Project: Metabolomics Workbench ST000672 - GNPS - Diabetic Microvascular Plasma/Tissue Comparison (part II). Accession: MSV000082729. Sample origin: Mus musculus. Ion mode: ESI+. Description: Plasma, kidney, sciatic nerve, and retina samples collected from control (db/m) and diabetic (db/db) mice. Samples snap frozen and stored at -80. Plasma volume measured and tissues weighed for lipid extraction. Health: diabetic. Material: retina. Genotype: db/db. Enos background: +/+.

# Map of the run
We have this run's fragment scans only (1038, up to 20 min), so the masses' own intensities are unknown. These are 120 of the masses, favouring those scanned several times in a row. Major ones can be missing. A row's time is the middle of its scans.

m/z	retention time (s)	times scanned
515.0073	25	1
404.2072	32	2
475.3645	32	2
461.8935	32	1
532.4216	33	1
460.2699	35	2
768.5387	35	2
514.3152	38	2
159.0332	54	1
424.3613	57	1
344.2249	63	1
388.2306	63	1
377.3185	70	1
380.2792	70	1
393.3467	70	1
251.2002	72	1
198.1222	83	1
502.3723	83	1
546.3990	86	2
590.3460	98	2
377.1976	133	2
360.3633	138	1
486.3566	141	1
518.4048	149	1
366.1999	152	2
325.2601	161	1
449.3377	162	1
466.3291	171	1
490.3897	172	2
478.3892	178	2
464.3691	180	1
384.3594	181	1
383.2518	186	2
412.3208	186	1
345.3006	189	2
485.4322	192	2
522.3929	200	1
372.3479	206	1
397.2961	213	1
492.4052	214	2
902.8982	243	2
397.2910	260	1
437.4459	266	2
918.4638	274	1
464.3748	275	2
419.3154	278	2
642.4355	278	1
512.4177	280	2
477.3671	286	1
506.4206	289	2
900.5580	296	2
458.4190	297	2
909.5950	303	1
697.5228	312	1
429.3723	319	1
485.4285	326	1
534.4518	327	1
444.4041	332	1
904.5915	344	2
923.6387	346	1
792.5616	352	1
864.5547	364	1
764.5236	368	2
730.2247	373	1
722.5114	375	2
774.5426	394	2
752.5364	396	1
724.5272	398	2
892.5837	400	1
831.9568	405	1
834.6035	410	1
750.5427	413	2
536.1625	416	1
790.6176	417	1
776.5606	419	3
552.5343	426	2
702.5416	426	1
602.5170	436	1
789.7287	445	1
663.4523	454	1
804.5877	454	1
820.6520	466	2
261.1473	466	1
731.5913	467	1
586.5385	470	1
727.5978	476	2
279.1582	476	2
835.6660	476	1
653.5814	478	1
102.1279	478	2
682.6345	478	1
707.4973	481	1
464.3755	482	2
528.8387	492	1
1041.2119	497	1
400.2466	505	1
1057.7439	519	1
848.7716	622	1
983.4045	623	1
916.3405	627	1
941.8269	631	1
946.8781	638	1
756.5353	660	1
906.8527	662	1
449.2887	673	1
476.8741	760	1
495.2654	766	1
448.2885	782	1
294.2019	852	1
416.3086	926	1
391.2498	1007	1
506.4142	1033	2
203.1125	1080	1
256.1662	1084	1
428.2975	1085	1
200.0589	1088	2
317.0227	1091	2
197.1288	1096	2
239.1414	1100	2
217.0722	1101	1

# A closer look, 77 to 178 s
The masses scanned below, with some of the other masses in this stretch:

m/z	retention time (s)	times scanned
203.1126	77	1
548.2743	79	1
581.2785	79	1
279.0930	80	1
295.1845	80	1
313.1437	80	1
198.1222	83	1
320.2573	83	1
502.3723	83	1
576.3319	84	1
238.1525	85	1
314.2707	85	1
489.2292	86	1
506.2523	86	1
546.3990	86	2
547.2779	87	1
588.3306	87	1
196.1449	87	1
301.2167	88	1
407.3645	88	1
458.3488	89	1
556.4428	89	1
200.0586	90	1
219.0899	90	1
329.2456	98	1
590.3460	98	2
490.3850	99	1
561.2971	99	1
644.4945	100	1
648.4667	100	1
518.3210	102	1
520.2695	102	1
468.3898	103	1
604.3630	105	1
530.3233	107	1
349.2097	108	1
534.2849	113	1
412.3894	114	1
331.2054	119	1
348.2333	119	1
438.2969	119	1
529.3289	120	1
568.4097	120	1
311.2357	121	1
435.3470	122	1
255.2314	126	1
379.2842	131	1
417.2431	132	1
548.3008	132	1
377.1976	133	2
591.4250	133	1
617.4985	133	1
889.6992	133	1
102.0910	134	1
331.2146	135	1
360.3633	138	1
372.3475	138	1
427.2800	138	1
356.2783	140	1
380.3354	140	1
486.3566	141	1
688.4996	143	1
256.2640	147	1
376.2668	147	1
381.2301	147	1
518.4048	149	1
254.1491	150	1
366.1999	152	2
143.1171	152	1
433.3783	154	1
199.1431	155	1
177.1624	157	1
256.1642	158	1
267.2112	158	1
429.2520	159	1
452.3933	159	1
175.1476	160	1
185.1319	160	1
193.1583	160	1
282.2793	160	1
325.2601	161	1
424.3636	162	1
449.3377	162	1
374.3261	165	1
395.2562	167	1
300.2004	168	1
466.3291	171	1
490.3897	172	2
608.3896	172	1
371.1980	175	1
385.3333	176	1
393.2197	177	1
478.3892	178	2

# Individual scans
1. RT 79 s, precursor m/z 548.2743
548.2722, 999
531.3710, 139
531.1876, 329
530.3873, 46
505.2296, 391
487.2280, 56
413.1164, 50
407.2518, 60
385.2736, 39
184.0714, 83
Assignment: Tentative composition C27H44NNaO7P+. A better scan would help confirm this.

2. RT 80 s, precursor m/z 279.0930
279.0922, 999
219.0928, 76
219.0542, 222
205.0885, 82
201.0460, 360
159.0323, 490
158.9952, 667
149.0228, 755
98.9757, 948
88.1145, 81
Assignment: Reads as metal adduct ion. Estimated probability 0.56.

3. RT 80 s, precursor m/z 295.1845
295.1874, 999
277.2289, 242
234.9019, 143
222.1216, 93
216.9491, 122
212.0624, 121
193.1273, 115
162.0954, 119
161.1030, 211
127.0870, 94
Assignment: No annotation.

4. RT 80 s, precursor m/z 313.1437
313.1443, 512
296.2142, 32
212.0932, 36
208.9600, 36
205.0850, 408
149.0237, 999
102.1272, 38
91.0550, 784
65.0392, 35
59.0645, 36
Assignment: [M+H]+ of C19H20O4; probably Benzyl butyl phthalate, CCCCOC(=O)c1ccccc1C(=O)OCc1ccccc1 or a near isomer. Estimated probability 0.81. Class: Benzene and substituted derivatives.
Peak assignments:
313.1443 = C19H21O4+ (precursor)
205.0850 = C12H13O3+
149.0237 = C8H5O3+
91.0550 = C7H7+
Chance of each structure for C19H20O4 [M+H]+:
Benzyl butyl phthalate, CCCCOC(=O)c1ccccc1C(=O)OCc1ccccc1 45%
other 55%

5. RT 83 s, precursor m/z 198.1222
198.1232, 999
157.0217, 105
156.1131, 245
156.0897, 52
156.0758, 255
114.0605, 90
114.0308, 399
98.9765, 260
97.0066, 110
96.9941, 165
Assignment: C9H16N3O2+; most likely C9H15N3O2 as [M+H]+. No structure assigned. Estimated probability 0.79.
Peak assignments:
198.1232 = C9H16N3O2+ (precursor)
156.1131 = C7H14N3O+
156.0758 = C6H10N3O2+
114.0308 = C3H4N3O2+

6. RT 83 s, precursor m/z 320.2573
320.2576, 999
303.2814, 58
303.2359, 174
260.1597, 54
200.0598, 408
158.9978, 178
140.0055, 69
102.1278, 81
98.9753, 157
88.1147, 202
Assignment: Tentative composition C20H34NO2+.

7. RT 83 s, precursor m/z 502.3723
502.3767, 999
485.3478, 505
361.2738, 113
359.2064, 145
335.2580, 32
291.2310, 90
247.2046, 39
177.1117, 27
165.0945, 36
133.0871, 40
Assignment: C27H52NO7+; most likely C27H48O7 as [M+NH4]+. No structure assigned. Estimated probability 0.89. Class: Benzene and substituted derivatives.
Peak assignments:
502.3767 = C27H52NO7+ (precursor)
485.3478 = C27H49O7+
359.2064 = C18H31O7+
247.2046 = C17H27O+
Chance of each structure for C27H48O7 [M+NH4]+:
CCCCCCC(C)(C)c1ccc(OCCOCCOCCOCCOCCOCCO)cc1 13%
CCCCCCCCCc1ccc(OCCOCCOCCOCCOCCOCCO)cc1 12%
other 75%

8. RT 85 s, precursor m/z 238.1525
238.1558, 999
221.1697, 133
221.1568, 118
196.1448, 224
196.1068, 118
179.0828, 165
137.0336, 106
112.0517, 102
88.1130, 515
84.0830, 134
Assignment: Losses from the precursor: C3H6 to 196.1068. Low-mass fragments fit 88.1130 C5H14N+.

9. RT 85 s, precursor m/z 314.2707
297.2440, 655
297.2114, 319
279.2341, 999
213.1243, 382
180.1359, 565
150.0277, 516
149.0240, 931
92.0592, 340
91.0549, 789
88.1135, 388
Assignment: Tentative composition C18H36NO3+.

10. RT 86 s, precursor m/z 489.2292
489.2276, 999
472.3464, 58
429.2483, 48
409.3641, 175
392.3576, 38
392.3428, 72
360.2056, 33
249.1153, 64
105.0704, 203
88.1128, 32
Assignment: Low-mass fragments fit 105.0704 C8H9+, 88.1128 C5H14N+.

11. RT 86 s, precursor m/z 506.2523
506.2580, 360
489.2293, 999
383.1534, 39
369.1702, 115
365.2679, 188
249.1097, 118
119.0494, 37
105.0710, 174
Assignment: Tentative composition C30H36NO6+. Estimated probability 0.57.
Peak assignments:
506.2580 = C30H36NO6+ (precursor)
489.2293 = C30H33O6+
369.1702 = C22H25O5+
105.0710 = C8H9+

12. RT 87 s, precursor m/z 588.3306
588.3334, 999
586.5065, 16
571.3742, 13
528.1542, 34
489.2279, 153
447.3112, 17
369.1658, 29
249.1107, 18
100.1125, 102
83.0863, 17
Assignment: Losses from the precursor: C2H8NO4P to 447.3112. Low-mass fragments fit 100.1125 C6H14N+, 83.0863 C6H11+. Tentative formulas, best first: C29H51NO9P+ 0.13.

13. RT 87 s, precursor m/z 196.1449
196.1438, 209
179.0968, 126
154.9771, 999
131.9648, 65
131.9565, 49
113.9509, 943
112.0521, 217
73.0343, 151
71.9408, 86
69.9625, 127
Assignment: Tentative composition C10H18N3O+. This ion alone may not settle the call. Much of the strong signal is not assigned to this ion.

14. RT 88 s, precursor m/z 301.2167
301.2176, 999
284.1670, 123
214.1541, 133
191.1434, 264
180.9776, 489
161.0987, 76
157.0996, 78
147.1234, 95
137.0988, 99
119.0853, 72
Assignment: Tentative composition C20H29O2+.

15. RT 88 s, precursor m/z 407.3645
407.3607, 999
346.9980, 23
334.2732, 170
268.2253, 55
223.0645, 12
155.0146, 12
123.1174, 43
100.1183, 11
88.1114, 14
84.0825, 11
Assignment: Tentative composition C25H47N2O2+. Estimated probability 0.56.
Peak assignments:
407.3607 = C25H47N2O2+ (precursor)
334.2732 = C21H36NO2+
268.2253 = C16H30NO2+
123.1174 = C9H15+
88.1114 = C5H14N+
Chance of each structure for C25H46N2O2 [M+H]+:
CCCCCCCCCCCCC1CC(=O)N(C2CC(C)(C)NC(C)(C)C2)C1=O 32%
CCCCCCCCCCCCn1c(O)cc(C2CC(C)(C)NC(C)(C)C2)c1O 4%
CCCCCCCCCCCCC1CC(=O)N(C2(C)CC(C)NC(C)(C)C2)C1=O 4%
CCC(C)(C)C1C(=O)N(C2CC(C)(C)NC(C)(C)C2)C(=O)C1CC(C)C(C)(C)C 3%
other 57%

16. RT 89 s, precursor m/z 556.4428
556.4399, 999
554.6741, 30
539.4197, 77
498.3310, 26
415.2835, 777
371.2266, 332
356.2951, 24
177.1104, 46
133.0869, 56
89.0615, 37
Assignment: Tentative composition C28H62NO9+. A better scan would help confirm this.

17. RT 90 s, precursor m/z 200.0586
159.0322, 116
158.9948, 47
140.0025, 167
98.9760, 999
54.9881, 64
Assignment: Likely calcium adduct ion: CaC7H14NO3+. Estimated probability 0.58.

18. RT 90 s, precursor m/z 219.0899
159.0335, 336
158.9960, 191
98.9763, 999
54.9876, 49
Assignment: Reads as metal adduct ion. Estimated probability 0.71.

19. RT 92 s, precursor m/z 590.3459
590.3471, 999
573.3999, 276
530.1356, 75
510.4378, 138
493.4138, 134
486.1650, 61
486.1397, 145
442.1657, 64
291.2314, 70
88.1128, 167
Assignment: Low-mass fragments fit 88.1128 C5H14N+.

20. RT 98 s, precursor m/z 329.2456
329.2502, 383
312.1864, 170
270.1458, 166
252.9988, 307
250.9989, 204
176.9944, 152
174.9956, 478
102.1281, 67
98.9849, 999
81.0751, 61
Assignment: Low-mass fragments fit 102.1281 C6H16N+.

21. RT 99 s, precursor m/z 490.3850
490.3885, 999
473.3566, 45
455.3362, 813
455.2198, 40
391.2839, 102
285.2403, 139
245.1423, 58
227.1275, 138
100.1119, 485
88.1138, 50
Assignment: Low-mass fragments fit 100.1119 C6H14N+. Tentative formulas, best first: C25H52N3O6+ 0.21; C30H52NO4+ 0.18.

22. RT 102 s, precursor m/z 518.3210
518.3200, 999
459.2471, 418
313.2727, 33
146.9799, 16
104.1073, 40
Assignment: A weak lead: LPC 16:0, C24H50NO7P, [M+Na]+. Estimated probability 0.52.
Peak assignments:
518.3200 = C24H50NNaO7P+ (precursor)
459.2471 = C21H41NaO7P+
313.2727 = C19H37O3+
104.1073 = C5H14NO+

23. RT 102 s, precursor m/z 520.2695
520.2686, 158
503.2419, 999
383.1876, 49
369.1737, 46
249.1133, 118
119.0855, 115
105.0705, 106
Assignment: Tentative composition C31H38NO6+. Estimated probability 0.58.
Peak assignments:
520.2686 = C31H38NO6+ (precursor)
503.2419 = C31H35O6+
383.1876 = C23H27O5+
249.1133 = C14H17O4+
119.0855 = C9H11+
105.0705 = C8H9+

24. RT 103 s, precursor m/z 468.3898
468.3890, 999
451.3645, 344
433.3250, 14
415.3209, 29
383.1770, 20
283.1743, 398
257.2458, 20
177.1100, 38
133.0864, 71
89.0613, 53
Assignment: Tentatively Hexaethylene glycol monododecyl ether, CCCCCCCCCCCCOCCOCCOCCOCCOCCOCCO or a related isomer (C24H50O7, [M+NH4]+). Estimated probability 0.51. Class: Organooxygen compounds.
Peak assignments:
468.3890 = C24H54NO7+ (precursor)
451.3645 = C24H51O7+
283.1743 = C12H27O7+
257.2458 = C16H33O2+
Chance of each structure for C24H50O7 [M+NH4]+:
Hexaethylene glycol monododecyl ether, CCCCCCCCCCCCOCCOCCOCCOCCOCCOCCO 27%
CCCCCCCCCCC(C)OCCOCCOCCOCCOCCOCCO (in silico) 4%
CCCCCCCC(CCCC)OCCOCCOCCOCCOCCOCCO 3%
other 66%

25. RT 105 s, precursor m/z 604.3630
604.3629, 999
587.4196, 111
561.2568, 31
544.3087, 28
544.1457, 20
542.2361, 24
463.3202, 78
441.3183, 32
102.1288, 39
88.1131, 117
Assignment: Low-mass fragments fit 102.1288 C6H16N+, 88.1131 C5H14N+.

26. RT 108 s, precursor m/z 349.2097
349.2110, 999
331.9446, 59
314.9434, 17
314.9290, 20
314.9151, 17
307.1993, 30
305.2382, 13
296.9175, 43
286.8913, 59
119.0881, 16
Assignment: Losses from the precursor: C2H2O to 307.1993.

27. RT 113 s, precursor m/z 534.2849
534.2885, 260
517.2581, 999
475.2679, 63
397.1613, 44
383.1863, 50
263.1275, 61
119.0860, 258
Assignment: Losses from the precursor: NH3 to 517.2581. Low-mass fragments fit 119.0860 C9H11+. Tentative formulas, best first: C32H40NO6+ 0.48.

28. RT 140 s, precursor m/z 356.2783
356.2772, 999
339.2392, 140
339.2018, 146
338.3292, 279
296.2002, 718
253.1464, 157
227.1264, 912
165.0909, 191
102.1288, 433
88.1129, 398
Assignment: Tentative formulas, best first: C20H38NO4+ 0.60. If C20H38NO4+: assigned product ions: 227.1264 C12H19O4+, 165.0909 C10H13O2+, 102.1288 C6H16N+, 88.1129 C5H14N+.

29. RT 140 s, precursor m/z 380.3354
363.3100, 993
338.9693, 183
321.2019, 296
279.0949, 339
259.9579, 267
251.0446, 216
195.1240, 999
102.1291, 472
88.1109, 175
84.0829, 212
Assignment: Losses from the precursor: NH3 to 363.3100. Low-mass fragments fit 102.1291 C6H16N+, 88.1109 C5H14N+.

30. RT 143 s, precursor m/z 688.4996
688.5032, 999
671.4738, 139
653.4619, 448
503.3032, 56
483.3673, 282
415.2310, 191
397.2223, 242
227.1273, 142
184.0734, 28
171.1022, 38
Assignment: Tentative composition C37H70NO10+.
Peak assignments:
688.5032 = C37H70NO10+ (precursor)
671.4738 = C37H67O10+
653.4619 = C37H65O9+
483.3673 = C28H51O6+
415.2310 = C21H35O8+
227.1273 = C12H19O4+
171.1022 = C9H15O3+

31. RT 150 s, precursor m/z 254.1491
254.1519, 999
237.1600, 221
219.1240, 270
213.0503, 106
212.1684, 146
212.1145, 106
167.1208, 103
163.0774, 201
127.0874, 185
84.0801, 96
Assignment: Low-mass fragments fit 84.0801 C5H10N+.

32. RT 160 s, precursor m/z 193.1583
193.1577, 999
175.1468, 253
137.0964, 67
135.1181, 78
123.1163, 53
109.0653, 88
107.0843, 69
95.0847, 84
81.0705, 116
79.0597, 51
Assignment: Composition C13H21O+; not identified further. Estimated probability 1.00.
Peak assignments:
193.1577 = C13H21O+ (precursor)
175.1468 = C13H19+
137.0964 = C9H13O+
135.1181 = C10H15+
123.1163 = C9H15+
109.0653 = C7H9O+
107.0843 = C8H11+
95.0847 = C7H11+
81.0705 = C6H9+

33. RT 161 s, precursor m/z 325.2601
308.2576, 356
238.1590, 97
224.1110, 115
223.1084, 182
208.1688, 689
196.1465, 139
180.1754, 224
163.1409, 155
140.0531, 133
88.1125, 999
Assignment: Low-mass fragments fit 88.1125 C5H14N+. Tentative formulas, best first: C17H33N4O2+ 0.14.

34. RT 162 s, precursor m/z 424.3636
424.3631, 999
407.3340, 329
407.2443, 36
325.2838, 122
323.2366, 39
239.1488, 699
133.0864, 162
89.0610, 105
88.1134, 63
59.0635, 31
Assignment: [M+NH4]+ of C22H46O6: Laureth-5, CCCCCCCCCCCCOCCOCCOCCOCCOCCO, or an isomer much like it. Estimated probability 0.91. Class: Organooxygen compounds.
Peak assignments:
424.3631 = C22H50NO6+ (precursor)
407.3340 = C22H47O6+
239.1488 = C10H23O6+
Chance of each structure for C22H46O6 [M+NH4]+:
Laureth-5, CCCCCCCCCCCCOCCOCCOCCOCCOCCO 37%
CCCCCCCCCCC(C)OCCOCCOCCOCCOCCO 4%
other 59%

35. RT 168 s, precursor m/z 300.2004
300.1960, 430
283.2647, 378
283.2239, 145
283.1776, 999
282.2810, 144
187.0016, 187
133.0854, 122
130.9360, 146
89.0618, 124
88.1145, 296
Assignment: [M+NH4]+ of C12H26O7; best candidate, uncertain: Hexaethylene glycol, OCCOCCOCCOCCOCCOCCO.

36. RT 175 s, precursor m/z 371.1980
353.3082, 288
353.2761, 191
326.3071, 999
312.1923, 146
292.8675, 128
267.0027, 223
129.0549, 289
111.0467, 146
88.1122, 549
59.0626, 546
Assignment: Low-mass fragments fit 88.1122 C5H14N+.

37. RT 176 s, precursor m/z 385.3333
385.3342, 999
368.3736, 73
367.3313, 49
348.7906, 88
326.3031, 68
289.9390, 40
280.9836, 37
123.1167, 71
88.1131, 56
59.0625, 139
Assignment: Low-mass fragments fit 88.1131 C5H14N+.

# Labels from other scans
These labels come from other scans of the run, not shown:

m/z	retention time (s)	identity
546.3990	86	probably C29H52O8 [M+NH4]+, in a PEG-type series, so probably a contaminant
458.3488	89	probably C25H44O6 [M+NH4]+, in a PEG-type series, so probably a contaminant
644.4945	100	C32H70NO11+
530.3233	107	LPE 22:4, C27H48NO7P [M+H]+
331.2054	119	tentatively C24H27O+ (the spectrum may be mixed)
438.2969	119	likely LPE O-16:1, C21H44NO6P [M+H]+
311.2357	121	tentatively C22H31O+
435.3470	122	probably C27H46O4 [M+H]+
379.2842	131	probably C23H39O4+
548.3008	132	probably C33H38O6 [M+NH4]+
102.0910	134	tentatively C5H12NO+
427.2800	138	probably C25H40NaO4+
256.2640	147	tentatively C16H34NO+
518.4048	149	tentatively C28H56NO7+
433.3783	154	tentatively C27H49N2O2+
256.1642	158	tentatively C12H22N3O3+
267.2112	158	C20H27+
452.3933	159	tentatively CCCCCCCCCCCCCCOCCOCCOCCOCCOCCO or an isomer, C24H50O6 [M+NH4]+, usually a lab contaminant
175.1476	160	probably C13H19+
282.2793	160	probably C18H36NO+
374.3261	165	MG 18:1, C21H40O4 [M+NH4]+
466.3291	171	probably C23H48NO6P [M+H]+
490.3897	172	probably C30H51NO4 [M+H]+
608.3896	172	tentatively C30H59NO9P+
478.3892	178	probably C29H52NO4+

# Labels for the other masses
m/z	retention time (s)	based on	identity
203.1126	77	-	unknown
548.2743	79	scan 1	tentatively C27H44NNaO7P+
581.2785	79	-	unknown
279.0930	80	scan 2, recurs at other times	probably a metal adduct ion (perhaps background, or a peak's tail)
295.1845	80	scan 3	unknown
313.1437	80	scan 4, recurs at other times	likely Benzyl butyl phthalate or an isomer, C19H20O4 [M+H]+, usually a lab contaminant (perhaps background, or a peak's tail)
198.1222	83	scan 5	probably C9H15N3O2 [M+H]+
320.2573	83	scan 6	tentatively C20H34NO2+
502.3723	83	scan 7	probably C27H48O7 [M+NH4]+, in a PEG-type series, so probably a contaminant
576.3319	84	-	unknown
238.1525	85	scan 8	unknown
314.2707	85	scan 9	tentatively C18H36NO3+
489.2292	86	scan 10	unknown
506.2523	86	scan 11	tentatively C30H36NO6+
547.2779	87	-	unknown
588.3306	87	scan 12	unknown
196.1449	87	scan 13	tentatively C10H18N3O+ (the spectrum may be mixed)
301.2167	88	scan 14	tentatively C20H29O2+
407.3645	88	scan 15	tentatively C25H47N2O2+
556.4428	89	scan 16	tentatively C28H62NO9+
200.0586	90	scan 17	probably a calcium adduct ion
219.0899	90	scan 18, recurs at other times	probably a metal adduct ion (perhaps background, or a peak's tail)
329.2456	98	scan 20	unknown
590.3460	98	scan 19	unknown
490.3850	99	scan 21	unknown
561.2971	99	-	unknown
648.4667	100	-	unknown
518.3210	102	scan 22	tentatively LPC 16:0, C24H50NO7P [M+Na]+
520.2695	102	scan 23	tentatively C31H38NO6+
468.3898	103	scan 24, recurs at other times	tentatively Hexaethylene glycol monododecyl ether or an isomer, C24H50O7 [M+NH4]+, usually a lab contaminant (perhaps background, or a peak's tail)
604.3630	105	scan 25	unknown
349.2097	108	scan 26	unknown
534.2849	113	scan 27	unknown
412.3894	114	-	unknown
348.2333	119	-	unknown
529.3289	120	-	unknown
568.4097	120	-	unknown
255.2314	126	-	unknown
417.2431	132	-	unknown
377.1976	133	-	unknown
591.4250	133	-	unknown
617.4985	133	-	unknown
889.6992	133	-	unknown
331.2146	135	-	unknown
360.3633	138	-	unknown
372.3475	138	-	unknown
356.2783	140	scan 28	unknown
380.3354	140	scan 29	unknown
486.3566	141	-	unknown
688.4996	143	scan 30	tentatively C37H70NO10+
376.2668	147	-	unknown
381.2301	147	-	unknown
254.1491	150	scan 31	unknown
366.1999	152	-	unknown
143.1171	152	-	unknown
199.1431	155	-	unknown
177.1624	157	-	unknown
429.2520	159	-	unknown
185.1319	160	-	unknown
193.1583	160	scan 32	C13H21O+
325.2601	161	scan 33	unknown
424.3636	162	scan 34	Laureth-5 or an isomer, C22H46O6 [M+NH4]+, usually a lab contaminant
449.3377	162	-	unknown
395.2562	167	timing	probably [M+K]+ of the molecule that gives 374.3261 (MG 18:1)
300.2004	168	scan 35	tentatively Hexaethylene glycol, C12H26O7 [M+NH4]+, usually a lab contaminant
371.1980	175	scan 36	unknown
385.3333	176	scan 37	unknown
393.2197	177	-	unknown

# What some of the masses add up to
- At 165 s, 2 masses probably come from one molecule, MG 18:1 (C21H40O4): 374.3261 [M+NH4]+ and 395.2562 [M+K]+.